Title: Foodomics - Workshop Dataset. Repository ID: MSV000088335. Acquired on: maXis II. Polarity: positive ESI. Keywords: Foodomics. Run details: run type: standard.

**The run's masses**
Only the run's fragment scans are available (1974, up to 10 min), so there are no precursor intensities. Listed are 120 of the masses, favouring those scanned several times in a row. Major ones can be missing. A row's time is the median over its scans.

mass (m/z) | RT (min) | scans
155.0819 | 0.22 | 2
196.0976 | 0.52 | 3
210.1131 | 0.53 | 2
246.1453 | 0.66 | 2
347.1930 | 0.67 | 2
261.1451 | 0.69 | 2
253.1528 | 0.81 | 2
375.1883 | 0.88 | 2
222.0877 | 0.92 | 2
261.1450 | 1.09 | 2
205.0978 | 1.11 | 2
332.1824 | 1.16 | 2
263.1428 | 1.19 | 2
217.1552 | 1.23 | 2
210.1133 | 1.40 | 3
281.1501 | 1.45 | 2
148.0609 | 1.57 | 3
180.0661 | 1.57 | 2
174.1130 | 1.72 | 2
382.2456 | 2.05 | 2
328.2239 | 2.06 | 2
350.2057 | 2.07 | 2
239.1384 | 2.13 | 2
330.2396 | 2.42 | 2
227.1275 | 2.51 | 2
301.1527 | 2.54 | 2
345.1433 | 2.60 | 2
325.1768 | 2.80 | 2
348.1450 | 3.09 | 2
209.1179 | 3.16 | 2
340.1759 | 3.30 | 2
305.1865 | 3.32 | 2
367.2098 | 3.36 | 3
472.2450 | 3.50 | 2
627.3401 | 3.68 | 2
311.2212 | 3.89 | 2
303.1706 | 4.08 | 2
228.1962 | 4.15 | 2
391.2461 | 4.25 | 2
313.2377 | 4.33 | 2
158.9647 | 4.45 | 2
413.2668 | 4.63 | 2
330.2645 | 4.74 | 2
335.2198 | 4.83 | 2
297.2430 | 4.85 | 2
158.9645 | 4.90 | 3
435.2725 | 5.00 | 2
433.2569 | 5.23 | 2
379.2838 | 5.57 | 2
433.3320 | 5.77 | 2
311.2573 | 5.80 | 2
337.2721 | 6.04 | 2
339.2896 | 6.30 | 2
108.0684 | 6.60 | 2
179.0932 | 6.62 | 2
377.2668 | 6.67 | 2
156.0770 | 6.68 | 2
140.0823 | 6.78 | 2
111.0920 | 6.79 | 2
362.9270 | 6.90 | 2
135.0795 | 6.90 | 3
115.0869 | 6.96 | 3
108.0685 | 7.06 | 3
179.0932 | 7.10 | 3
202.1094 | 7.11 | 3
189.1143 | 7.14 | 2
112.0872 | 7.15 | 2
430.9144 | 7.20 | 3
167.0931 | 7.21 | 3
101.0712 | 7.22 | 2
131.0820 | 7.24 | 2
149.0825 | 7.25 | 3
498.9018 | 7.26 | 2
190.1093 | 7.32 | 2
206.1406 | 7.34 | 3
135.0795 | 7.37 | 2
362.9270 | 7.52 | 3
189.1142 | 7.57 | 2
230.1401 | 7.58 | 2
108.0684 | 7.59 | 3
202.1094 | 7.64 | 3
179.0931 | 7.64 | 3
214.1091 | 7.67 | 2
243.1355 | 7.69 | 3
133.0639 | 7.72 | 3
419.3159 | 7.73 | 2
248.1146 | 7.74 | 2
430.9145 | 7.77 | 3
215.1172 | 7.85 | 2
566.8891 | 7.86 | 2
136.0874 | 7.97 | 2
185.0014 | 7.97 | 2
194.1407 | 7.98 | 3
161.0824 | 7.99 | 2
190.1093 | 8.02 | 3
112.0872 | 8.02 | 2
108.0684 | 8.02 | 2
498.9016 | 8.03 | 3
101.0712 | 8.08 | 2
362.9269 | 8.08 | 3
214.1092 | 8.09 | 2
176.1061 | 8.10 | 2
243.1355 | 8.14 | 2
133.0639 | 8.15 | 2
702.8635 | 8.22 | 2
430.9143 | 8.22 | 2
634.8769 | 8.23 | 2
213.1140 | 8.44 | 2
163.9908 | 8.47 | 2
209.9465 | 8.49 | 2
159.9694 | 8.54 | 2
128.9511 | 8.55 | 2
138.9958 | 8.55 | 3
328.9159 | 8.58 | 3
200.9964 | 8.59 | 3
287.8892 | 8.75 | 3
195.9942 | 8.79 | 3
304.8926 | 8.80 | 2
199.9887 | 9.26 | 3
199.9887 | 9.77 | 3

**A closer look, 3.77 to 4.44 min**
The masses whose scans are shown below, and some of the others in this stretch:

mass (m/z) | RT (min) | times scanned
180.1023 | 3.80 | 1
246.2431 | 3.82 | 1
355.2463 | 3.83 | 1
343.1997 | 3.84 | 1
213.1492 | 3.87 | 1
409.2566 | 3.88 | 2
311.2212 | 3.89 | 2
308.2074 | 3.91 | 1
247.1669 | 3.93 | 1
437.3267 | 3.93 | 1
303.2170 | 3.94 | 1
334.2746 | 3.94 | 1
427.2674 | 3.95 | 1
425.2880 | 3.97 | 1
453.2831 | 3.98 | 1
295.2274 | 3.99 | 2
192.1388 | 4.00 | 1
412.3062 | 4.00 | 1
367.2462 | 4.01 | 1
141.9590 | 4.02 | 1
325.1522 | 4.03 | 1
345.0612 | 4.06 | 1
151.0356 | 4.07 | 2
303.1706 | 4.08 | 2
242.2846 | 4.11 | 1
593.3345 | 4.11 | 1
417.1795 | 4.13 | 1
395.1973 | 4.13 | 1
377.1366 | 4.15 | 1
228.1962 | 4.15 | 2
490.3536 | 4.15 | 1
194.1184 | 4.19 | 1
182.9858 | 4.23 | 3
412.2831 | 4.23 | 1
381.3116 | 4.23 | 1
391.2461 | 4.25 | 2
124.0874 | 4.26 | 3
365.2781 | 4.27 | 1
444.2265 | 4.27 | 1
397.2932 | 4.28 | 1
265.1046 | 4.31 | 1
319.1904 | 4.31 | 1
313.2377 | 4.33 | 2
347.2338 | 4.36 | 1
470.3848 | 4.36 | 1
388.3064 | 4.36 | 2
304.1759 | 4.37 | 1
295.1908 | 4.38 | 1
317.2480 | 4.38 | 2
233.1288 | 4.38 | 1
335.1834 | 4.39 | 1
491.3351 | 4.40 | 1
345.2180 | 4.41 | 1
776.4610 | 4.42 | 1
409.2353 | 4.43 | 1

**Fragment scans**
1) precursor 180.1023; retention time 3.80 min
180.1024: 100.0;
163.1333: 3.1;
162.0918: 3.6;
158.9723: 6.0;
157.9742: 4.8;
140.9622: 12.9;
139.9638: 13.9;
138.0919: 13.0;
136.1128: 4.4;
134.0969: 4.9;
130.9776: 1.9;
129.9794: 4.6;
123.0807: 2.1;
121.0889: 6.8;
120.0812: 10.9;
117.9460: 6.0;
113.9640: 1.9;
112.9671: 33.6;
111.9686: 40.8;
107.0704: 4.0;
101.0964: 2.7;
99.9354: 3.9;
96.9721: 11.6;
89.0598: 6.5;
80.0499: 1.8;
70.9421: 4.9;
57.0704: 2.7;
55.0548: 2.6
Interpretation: Ion formula probably C10H14NO2+. This scan alone may not settle the call.

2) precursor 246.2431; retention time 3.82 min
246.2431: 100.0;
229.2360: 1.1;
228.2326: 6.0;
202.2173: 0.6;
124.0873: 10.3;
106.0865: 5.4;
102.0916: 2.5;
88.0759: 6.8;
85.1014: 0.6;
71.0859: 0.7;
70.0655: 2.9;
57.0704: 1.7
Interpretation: Ion formula C14H32NO2+; adduct and structure open. Confidence 1.00.
Peak formulas, by exact mass:
246.2431 C14H32NO2+ precursor
228.2326 C14H30NO+ (H2O lost)
202.2173 C12H28NO+ (C2H4O lost)
85.1014 C6H13+
71.0859 C5H11+
57.0704 C4H9+

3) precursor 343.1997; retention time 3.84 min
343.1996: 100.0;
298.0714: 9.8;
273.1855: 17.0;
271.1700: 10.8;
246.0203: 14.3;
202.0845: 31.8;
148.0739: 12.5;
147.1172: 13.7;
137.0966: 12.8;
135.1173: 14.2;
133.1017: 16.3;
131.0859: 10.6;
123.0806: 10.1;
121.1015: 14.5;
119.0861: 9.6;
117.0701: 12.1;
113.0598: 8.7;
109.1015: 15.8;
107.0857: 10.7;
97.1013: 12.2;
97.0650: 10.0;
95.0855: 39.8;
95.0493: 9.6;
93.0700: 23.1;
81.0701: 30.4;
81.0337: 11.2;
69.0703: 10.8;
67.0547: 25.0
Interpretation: Ion formula probably C18H28N2NaO3+. This ion alone may not settle the call. Confidence 0.79.
Peak formulas, by exact mass:
343.1996 C18H28N2NaO3+ precursor
273.1855 C18H25O2+ (H3N2NaO lost)
271.1700 C18H23O2+
202.0845 C10H13NNaO2+
148.0739 C7H11NNaO+
147.1172 C11H15+
137.0966 C9H13O+
135.1173 C10H15+
133.1017 C10H13+
131.0859 C10H11+
123.0806 C8H11O+
121.1015 C9H13+
119.0861 C9H11+
117.0701 C9H9+
113.0598 C6H9O2+
109.1015 C8H13+
107.0857 C8H11+
97.1013 C7H13+
97.0650 C6H9O+
95.0855 C7H11+
95.0493 C6H7O+
93.0700 C7H9+
81.0701 C6H9+
81.0337 C5H5O+
69.0703 C5H9+
67.0547 C5H7+

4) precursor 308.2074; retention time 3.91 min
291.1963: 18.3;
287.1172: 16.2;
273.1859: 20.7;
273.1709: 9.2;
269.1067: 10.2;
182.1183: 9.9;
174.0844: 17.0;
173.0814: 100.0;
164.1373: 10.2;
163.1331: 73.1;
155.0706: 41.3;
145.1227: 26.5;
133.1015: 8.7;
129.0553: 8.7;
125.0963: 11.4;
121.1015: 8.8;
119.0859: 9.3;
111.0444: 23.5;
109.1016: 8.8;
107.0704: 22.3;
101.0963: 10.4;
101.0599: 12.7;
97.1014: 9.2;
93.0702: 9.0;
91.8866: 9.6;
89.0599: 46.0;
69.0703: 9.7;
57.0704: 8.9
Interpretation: Ion formula C14H30NO6+; adduct and structure open. Confidence 1.00.
Peak formulas, by exact mass:
273.1709 C14H25O5+ (H2O + NH3 lost)
163.1331 C8H19O3+
155.0706 C8H11O3+
145.1227 C8H17O2+
133.1015 C10H13+
129.0553 C6H9O3+
125.0963 C8H13O+
121.1015 C9H13+
119.0859 C9H11+
111.0444 C6H7O2+
109.1016 C8H13+
107.0704 C4H11O3+
101.0963 C6H13O+
101.0599 C5H9O2+
97.1014 C7H13+
93.0702 C7H9+
89.0599 C4H9O2+
69.0703 C5H9+
57.0704 C4H9+

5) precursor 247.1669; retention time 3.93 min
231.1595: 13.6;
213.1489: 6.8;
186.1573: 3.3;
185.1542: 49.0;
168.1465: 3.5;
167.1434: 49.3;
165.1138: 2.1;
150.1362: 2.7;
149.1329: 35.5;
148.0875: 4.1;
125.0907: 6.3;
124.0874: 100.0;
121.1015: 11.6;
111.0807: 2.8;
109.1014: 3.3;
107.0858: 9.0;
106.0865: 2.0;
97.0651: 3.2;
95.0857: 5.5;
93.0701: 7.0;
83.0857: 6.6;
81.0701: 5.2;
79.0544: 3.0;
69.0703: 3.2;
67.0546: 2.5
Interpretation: Ion formula probably C12H19N6+. The call may need more than this one scan. Confidence 0.69.
Peak formulas, by exact mass:
148.0875 C8H10N3+ (C4H9N3 lost)
124.0874 C6H10N3+
107.0858 C8H11+
95.0857 C7H11+
93.0701 C7H9+
83.0857 C6H11+
81.0701 C6H9+

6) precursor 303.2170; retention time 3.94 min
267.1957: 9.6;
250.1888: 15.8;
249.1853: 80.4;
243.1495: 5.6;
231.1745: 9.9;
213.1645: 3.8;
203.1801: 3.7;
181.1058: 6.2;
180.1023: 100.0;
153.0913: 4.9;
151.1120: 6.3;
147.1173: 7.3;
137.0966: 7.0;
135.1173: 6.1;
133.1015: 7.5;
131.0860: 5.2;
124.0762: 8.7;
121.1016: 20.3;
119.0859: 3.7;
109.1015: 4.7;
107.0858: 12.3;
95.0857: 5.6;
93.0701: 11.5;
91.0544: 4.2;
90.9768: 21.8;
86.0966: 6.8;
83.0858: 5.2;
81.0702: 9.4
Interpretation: Ion C16H31O5+, likely [M+H]+ of C16H30O5; structure open. Much of the strong signal is not assigned to this ion.

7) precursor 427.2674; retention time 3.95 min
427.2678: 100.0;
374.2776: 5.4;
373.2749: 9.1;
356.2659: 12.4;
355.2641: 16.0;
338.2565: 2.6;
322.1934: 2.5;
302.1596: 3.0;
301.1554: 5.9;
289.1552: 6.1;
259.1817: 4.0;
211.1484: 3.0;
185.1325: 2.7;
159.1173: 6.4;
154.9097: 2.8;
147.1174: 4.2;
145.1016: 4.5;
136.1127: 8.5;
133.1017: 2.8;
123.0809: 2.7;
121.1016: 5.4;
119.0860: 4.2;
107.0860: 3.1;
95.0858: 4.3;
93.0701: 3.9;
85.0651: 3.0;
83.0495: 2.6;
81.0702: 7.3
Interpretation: By mass alone: 159.1173 C12H15+, 147.1174 C11H15+, 145.1016 C11H13+, 136.1127 C9H14N+, 133.1017 C10H13+, 123.0809 C8H11O+, 121.1016 C9H13+, 119.0860 C9H11+, 107.0860 C8H11+, 95.0858 C7H11+, 93.0701 C7H9+, 85.0651 C5H9O+, 83.0495 C5H7O+, 81.0702 C6H9+.

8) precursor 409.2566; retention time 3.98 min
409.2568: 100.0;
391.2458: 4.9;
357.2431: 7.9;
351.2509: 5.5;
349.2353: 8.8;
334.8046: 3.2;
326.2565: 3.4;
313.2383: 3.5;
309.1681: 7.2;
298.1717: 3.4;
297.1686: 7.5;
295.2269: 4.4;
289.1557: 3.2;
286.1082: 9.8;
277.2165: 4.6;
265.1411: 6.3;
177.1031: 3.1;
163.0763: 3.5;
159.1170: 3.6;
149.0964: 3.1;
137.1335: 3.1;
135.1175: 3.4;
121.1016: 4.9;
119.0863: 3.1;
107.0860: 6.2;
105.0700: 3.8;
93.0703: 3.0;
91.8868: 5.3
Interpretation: Ion formula probably C21H38NaO6+. This scan alone may not settle the call. Confidence 0.76.
Peak formulas, by exact mass:
409.2568 C21H38NaO6+ precursor
391.2458 C21H36NaO5+ (H2O lost)
351.2509 C19H36NaO4+ (C2H2O2 lost)
349.2353 C19H34NaO4+ (C2H4O2 lost)
313.2383 C18H33O4+ (C3H5NaO2 lost)
309.1681 C15H26NaO5+
297.1686 C14H26NaO5+
295.2269 C18H31O3+
277.2165 C18H29O2+
265.1411 C13H22NaO4+
163.0763 C10H11O2+
159.1170 C12H15+
149.0964 C10H13O+
137.1335 C10H17+
135.1175 C10H15+
121.1016 C9H13+
119.0863 C9H11+
107.0860 C8H11+
105.0700 C8H9+
93.0703 C7H9+

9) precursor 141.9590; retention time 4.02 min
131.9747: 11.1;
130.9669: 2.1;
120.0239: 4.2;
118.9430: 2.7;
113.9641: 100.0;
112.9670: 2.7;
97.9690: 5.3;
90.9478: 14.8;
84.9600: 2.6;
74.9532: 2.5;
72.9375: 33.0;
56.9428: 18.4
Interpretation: Likely inorganic or metal-containing ion. Confidence 0.80.

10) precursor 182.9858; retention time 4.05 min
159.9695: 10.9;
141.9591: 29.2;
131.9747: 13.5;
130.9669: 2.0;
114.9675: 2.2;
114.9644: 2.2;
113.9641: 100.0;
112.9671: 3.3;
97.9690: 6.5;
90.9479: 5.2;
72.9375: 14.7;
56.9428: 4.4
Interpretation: Likely inorganic or metal-containing ion. Confidence 0.80.

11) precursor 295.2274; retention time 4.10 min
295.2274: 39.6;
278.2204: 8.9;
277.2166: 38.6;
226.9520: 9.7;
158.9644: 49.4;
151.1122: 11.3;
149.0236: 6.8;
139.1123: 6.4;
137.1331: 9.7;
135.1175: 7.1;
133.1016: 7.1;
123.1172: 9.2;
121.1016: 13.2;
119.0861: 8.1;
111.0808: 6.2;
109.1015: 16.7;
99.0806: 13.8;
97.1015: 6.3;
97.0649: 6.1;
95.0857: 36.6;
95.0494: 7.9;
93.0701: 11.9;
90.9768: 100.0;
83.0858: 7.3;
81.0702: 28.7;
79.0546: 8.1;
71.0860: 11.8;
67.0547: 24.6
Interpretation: Ion C18H31O3+, likely [M+H]+ of C18H30O3; structure open. Confidence 0.82.
Peak formulas, by exact mass:
295.2274 C18H31O3+ precursor
277.2166 C18H29O2+ (H2O lost)
151.1122 C10H15O+
139.1123 C9H15O+
137.1331 C10H17+
135.1175 C10H15+
133.1016 C10H13+
123.1172 C9H15+
121.1016 C9H13+
119.0861 C9H11+
111.0808 C7H11O+
109.1015 C8H13+
99.0806 C6H11O+
97.1015 C7H13+
97.0649 C6H9O+
95.0857 C7H11+
95.0494 C6H7O+
93.0701 C7H9+
83.0858 C6H11+
81.0702 C6H9+
79.0546 C6H7+
71.0860 C5H11+
67.0547 C5H7+

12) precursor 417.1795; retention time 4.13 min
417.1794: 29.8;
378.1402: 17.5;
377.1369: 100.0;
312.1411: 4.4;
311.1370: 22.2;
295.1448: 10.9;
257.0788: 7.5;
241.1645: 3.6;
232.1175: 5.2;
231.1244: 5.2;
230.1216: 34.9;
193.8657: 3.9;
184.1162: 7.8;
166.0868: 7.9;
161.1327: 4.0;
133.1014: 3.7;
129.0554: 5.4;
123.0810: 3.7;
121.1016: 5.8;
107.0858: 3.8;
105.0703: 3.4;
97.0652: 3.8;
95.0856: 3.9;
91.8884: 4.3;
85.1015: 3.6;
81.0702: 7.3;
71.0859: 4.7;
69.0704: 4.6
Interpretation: Ion formula C23H26N2NaO4+; adduct and structure open. This ion alone may not settle the call. Much of the strong signal is not assigned to this ion.

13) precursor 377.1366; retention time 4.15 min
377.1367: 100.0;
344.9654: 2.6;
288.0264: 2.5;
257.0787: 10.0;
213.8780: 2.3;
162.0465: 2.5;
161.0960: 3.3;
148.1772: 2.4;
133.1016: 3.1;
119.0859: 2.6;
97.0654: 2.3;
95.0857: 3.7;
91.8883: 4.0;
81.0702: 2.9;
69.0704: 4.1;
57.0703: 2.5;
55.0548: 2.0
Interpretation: Ion C21H22NaO5+, likely [M+Na]+ of C21H22O5; structure open. Confidence 0.80.
Peak formulas, by exact mass:
377.1367 C21H22NaO5+ precursor
257.0787 C13H14NaO4+
161.0960 C11H13O+
133.1016 C10H13+
119.0859 C9H11+
97.0654 C6H9O+
95.0857 C7H11+
81.0702 C6H9+
69.0704 C5H9+
57.0703 C4H9+
55.0548 C4H7+
Possible structures for C21H22O5 [M+Na]+ (probability):
isoxanthohumol, COc1cc(O)c(CC=C(C)C)c2c1C(=O)CC(c1ccc(O)cc1)O2, p=39%
6-Methyl-8-prenylnaringenin, CC(C)=CCc1c(O)c(C)c(O)c2c1OC(c1ccc(O)cc1)CC2=O, p=4%
Mundulea flavanone B, COc1cc(O)c2c(c1CC=C(C)C)OC(c1ccc(O)cc1)CC2=O, p=3%
something else, p=54%

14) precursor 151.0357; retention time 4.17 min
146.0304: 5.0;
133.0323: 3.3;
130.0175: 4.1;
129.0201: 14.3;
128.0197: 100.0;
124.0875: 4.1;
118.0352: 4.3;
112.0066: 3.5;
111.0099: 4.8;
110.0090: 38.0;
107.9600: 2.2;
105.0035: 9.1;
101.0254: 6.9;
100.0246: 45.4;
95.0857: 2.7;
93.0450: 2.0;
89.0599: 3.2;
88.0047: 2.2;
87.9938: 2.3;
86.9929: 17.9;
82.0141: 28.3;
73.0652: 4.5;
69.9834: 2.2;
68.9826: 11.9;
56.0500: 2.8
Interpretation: Likely magnesium adduct ion: MgC5H7N2O2+. Confidence 0.79.

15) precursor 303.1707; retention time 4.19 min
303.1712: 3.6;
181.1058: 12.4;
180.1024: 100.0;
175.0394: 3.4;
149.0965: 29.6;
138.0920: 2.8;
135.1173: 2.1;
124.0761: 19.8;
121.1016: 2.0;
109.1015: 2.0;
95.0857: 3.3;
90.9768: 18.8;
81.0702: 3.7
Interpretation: Ion formula probably C17H23N2O3+. Confidence 0.53.
Peak formulas, by exact mass:
303.1712 C17H23N2O3+ precursor
180.1024 C10H14NO2+
149.0965 C10H13O+
124.0761 C7H10NO+

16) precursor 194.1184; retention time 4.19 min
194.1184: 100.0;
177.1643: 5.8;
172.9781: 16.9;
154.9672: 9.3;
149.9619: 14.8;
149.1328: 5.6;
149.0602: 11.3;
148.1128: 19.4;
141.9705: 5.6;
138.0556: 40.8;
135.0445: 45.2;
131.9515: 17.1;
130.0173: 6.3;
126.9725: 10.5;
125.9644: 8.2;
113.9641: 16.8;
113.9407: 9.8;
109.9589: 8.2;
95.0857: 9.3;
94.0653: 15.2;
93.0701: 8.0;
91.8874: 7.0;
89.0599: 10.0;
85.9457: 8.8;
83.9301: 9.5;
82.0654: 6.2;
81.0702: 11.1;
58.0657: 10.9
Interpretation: Ion C11H16NO2+, likely [M+H]+ of C11H15NO2; structure open. Confidence 0.88.
Peak formulas, by exact mass:
194.1184 C11H16NO2+ precursor
149.0602 C9H9O2+ (C2H7N lost)
148.1128 C10H14N+ (CH2O2 lost)
138.0556 C7H8NO2+ (C4H8 lost)
135.0445 C8H7O2+ (C3H9N lost)
95.0857 C7H11+ (C4H5NO2 lost)
94.0653 C6H8N+
93.0701 C7H9+
82.0654 C5H8N+
81.0702 C6H9+
58.0657 C3H8N+

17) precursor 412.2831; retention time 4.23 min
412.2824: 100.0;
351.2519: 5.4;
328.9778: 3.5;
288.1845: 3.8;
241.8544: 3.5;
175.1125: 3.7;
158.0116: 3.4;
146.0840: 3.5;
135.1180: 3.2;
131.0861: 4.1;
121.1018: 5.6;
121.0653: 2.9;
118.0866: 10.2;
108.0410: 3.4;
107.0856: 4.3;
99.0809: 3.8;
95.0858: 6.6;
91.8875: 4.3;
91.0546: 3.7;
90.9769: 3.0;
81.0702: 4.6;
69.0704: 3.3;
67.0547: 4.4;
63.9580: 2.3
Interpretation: Candidate ion formulas, none certain: C19H43NO6P+ 0.30. By mass alone: 131.0861 C10H11+, 121.1018 C9H13+, 121.0653 C8H9O+, 118.0866 C5H12NO2+, 107.0856 C8H11+, 99.0809 C6H11O+, 95.0858 C7H11+, 91.0546 C7H7+, 81.0702 C6H9+, 69.0704 C5H9+, 67.0547 C5H7+.

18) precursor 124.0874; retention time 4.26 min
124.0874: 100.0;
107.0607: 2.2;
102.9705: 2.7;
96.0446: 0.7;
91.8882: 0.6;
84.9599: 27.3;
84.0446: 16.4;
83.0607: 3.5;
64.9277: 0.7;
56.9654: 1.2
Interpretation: Ion formula probably C6H10N3+. The call may need more than this one scan.

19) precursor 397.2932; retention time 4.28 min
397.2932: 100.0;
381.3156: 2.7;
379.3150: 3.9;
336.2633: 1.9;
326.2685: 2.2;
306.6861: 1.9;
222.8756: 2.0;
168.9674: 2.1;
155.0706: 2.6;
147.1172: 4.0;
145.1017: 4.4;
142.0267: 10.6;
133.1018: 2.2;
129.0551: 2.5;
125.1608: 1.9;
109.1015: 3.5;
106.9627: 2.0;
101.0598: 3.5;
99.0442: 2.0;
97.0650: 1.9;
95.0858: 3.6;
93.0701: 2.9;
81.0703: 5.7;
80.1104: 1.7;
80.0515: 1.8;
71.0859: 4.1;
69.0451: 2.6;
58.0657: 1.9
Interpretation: By mass alone: 155.0706 C8H11O3+, 147.1172 C11H15+, 145.1017 C11H13+, 133.1018 C10H13+, 129.0551 C6H9O3+, 109.1015 C8H13+, 101.0598 C5H9O2+, 99.0442 C5H7O2+, 97.0650 C6H9O+, 95.0858 C7H11+, 93.0701 C7H9+, 81.0703 C6H9+, 71.0859 C5H11+, 69.0451 C3H5N2+, 58.0657 C3H8N+.

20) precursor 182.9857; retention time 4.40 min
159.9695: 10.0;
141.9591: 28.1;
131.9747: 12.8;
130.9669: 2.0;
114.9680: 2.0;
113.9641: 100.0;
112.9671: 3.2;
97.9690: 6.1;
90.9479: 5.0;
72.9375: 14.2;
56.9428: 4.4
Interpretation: Likely inorganic or metal-containing ion. Confidence 0.80.

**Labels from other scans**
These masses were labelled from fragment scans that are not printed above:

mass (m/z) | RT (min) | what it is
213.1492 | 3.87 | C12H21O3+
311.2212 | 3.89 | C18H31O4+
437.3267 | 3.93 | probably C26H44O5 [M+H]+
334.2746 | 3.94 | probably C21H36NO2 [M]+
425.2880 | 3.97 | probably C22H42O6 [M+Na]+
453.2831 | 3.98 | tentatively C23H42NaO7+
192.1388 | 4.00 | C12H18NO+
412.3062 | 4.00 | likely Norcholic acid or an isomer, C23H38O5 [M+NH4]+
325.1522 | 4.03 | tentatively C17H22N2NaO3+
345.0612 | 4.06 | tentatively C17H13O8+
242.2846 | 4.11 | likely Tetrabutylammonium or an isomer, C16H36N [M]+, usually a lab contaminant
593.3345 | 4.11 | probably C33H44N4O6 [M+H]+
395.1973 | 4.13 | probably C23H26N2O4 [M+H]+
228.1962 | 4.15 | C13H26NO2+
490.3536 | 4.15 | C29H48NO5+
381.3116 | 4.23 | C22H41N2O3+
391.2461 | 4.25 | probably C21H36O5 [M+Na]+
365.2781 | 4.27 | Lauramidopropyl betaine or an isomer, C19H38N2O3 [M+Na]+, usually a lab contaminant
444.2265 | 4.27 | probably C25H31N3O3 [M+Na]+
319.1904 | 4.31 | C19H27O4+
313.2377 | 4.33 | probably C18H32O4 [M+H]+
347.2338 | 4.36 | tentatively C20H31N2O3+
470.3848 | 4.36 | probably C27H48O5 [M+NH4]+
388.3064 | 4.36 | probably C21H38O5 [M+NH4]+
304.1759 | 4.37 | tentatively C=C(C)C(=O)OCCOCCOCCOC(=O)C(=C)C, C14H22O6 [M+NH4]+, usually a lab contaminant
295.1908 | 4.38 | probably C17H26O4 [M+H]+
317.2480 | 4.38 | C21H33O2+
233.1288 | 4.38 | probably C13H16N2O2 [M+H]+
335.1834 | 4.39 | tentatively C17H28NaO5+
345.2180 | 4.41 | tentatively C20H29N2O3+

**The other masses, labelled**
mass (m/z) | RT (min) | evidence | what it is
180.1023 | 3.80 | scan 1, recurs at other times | tentatively C10H14NO2+ (perhaps background, or a peak's tail)
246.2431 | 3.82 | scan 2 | C14H32NO2+
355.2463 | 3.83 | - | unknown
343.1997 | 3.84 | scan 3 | tentatively C18H28N2NaO3+
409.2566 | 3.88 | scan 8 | tentatively C21H38NaO6+
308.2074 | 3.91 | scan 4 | C14H30NO6+
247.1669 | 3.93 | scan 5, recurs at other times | tentatively C12H19N6+ (perhaps background, or a peak's tail)
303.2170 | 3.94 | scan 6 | probably C16H30O5 [M+H]+ (the spectrum may be mixed)
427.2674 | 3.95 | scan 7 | unknown
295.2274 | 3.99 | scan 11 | probably C18H30O3 [M+H]+
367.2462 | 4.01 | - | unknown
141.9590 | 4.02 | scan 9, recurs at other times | probably an inorganic or metal-containing ion (perhaps background, or a peak's tail)
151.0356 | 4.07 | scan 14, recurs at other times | probably a magnesium adduct ion (perhaps background, or a peak's tail)
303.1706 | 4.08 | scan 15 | tentatively C17H23N2O3+
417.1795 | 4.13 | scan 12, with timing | probably [M+Na]+ of the molecule that gives 395.1973 (C23H26N2O4)
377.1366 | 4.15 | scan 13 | probably C21H22O5 [M+Na]+
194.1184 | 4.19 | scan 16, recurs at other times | probably C11H15NO2 [M+H]+ (perhaps background, or a peak's tail)
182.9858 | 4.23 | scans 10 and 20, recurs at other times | probably an inorganic or metal-containing ion (perhaps background, or a peak's tail)
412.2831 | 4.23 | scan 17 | unknown
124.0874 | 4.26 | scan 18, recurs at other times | tentatively C6H10N3+ (perhaps background, or a peak's tail)
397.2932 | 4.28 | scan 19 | unknown
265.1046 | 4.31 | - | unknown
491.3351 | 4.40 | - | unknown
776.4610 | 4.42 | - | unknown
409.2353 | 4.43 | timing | probably [M+K]+ of the molecule that gives 388.3064 (C21H38O5)

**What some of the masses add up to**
- At 4.13 min, 2 masses probably come from one molecule, C23H26N2O4: 395.1973 [M+H]+ and 417.1795 [M+Na]+.
- At 4.36 min, 2 masses probably come from one molecule, C21H38O5: 388.3064 [M+NH4]+ and 409.2353 [M+K]+.